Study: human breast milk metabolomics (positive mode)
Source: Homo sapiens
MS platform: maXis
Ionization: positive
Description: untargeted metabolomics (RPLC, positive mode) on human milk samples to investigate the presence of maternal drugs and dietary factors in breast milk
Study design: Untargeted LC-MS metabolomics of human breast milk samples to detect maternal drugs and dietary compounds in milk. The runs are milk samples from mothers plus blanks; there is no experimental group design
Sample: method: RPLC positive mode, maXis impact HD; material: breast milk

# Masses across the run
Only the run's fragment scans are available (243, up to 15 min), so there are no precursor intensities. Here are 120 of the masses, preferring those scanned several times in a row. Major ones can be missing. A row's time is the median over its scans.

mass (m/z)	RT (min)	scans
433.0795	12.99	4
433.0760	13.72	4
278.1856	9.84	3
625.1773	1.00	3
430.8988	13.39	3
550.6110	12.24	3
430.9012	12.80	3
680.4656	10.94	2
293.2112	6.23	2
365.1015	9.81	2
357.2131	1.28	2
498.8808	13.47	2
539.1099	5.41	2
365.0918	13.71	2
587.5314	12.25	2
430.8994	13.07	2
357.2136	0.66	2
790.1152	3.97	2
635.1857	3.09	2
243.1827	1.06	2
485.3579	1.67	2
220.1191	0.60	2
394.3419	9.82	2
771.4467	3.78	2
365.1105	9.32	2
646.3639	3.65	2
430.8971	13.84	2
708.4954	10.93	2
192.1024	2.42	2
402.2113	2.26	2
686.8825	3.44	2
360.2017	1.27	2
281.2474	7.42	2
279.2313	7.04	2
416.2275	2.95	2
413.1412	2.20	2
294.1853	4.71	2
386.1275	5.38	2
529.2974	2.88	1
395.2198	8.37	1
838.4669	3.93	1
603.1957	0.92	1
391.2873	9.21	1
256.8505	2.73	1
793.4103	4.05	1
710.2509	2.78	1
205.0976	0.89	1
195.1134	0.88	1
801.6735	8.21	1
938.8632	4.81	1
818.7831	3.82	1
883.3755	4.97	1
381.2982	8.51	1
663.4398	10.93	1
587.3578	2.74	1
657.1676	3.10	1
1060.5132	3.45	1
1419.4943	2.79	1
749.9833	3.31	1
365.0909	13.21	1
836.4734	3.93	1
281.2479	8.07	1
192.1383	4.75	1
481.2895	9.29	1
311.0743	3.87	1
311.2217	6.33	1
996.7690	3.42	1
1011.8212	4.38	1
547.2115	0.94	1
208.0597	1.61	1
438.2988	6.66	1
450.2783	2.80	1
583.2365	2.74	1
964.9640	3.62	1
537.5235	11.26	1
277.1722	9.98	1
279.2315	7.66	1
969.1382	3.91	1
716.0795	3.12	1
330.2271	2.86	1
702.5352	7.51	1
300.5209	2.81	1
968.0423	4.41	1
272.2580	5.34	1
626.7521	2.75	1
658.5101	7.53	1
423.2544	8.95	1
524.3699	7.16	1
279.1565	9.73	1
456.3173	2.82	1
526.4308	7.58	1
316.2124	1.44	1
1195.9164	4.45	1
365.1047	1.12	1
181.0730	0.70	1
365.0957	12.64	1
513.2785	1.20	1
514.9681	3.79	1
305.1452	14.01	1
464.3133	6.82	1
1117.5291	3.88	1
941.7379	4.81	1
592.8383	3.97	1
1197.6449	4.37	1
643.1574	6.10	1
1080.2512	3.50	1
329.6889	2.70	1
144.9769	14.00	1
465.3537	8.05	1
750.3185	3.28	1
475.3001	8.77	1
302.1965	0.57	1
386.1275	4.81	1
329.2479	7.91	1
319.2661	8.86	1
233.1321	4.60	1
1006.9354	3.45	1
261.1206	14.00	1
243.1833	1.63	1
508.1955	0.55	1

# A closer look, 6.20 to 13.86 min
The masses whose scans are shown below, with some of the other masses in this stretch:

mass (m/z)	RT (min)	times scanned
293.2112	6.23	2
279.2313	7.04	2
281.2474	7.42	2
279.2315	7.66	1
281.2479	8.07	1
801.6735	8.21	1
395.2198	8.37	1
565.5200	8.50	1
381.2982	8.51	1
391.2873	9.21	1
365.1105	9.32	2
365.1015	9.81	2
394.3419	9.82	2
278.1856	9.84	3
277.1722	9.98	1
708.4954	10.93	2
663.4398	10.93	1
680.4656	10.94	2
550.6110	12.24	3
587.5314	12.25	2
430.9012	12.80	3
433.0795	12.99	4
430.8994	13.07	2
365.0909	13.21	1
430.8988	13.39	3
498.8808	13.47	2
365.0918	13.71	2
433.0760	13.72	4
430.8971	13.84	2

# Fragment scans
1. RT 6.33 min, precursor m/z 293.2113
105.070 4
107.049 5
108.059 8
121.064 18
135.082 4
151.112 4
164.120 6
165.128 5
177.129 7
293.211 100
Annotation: Tentative composition C18H29O3+. (p = 0.78).
Assigned peaks: 105.070 C8H9+; 107.049 C7H7O+; 121.064 C8H9O+; 135.082 C9H11O+; 151.112 C10H15O+; 165.128 C11H17O+; 177.129 C12H17O+; 293.211 C18H29O3+ (precursor)

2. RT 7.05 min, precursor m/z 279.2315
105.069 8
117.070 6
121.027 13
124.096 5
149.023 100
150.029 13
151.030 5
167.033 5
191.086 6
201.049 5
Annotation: Ion formula C18H31O2+; adduct and structure open. A better scan would help confirm this. Much of the strong signal is not assigned to this ion.

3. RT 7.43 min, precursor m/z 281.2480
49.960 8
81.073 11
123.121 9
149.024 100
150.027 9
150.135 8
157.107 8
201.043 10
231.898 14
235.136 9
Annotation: Ion formula C18H33O2+; adduct and structure open. A better scan would help confirm this. Much of the strong signal is not assigned to this ion.

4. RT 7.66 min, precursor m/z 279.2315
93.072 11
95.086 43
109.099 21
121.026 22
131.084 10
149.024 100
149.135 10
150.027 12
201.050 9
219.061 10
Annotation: Ion formula C18H31O2+; adduct and structure open. A better scan would help confirm this. Much of the strong signal is not assigned to this ion.

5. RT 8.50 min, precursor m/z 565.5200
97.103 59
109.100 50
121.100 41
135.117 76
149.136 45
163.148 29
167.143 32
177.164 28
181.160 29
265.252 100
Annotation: Ion formula C36H69O4+; adduct and structure open.

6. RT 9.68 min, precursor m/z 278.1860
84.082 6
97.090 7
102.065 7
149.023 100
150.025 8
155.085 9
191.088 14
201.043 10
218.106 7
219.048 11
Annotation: Small ions: 102.065 C3H8N3O+, 84.082 C5H10N+. Ranked ion formulas (unconfirmed): C15H24N3O2+ 0.15. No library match.

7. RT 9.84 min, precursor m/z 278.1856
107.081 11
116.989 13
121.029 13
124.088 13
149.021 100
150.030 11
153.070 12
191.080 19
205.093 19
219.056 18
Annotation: Ranked ion formulas (unconfirmed): C15H24N3O2+ 0.09. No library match.

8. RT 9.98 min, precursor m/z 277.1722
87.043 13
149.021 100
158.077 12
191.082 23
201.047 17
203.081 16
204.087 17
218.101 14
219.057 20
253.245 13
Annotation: Formula: undetermined. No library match.

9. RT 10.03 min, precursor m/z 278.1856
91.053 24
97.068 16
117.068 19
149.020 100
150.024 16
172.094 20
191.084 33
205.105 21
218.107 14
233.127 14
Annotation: Losses from the precursor: C2H7N to 233.127. Formula: undetermined. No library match.

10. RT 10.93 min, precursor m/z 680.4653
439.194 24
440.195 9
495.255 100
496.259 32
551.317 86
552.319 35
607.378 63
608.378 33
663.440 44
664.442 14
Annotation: Losses from the precursor: NH3 to 663.440. Ranked ion formulas (unconfirmed): C45H62NO4+ 0.09. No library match.

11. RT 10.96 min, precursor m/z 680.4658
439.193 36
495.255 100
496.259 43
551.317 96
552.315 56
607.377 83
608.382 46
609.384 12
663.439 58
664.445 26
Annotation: Losses from the precursor: NH3 to 663.439. Ranked ion formulas (unconfirmed): C43H63NNaO4+ 0.84; C45H62NO4+ 0.16. Under C43H63NNaO4+: assigned product ions: 663.439 C43H60NaO4+, 607.377 C39H52NaO4+, 552.315 C34H43NNaO4+, 551.317 C35H44NaO4+, 495.255 C31H36NaO4+, 439.193 C27H28NaO4+. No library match.

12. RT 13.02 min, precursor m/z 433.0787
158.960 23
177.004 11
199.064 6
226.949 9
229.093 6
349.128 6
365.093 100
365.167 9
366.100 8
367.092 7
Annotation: Ranked ion formulas (unconfirmed): C17H19N2NaO8P+ 0.12. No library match.

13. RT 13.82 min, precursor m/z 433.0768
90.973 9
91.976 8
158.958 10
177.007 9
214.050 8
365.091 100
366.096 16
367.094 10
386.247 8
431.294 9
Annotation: Ranked ion formulas (unconfirmed): C17H19N2NaO8P+ 0.10. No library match.

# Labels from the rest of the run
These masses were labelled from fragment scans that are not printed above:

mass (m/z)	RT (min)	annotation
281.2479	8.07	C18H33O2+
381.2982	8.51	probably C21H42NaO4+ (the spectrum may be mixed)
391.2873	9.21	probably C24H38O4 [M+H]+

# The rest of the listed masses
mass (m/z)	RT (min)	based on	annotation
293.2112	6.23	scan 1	tentatively C18H29O3+
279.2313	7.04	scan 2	probably C18H31O2+ (the spectrum may be mixed)
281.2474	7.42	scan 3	probably C18H33O2+ (the spectrum may be mixed)
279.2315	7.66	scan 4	probably C18H31O2+ (the spectrum may be mixed)
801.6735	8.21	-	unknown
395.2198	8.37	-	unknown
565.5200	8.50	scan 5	probably C36H69O4+
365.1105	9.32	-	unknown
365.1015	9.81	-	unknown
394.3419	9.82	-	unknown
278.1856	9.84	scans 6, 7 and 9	unknown
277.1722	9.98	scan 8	unknown
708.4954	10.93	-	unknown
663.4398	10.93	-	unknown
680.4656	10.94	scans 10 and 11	unknown
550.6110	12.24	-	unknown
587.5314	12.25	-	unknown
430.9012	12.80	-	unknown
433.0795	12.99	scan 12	unknown
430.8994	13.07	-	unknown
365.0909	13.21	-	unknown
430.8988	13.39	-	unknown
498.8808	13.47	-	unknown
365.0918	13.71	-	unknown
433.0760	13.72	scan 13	unknown
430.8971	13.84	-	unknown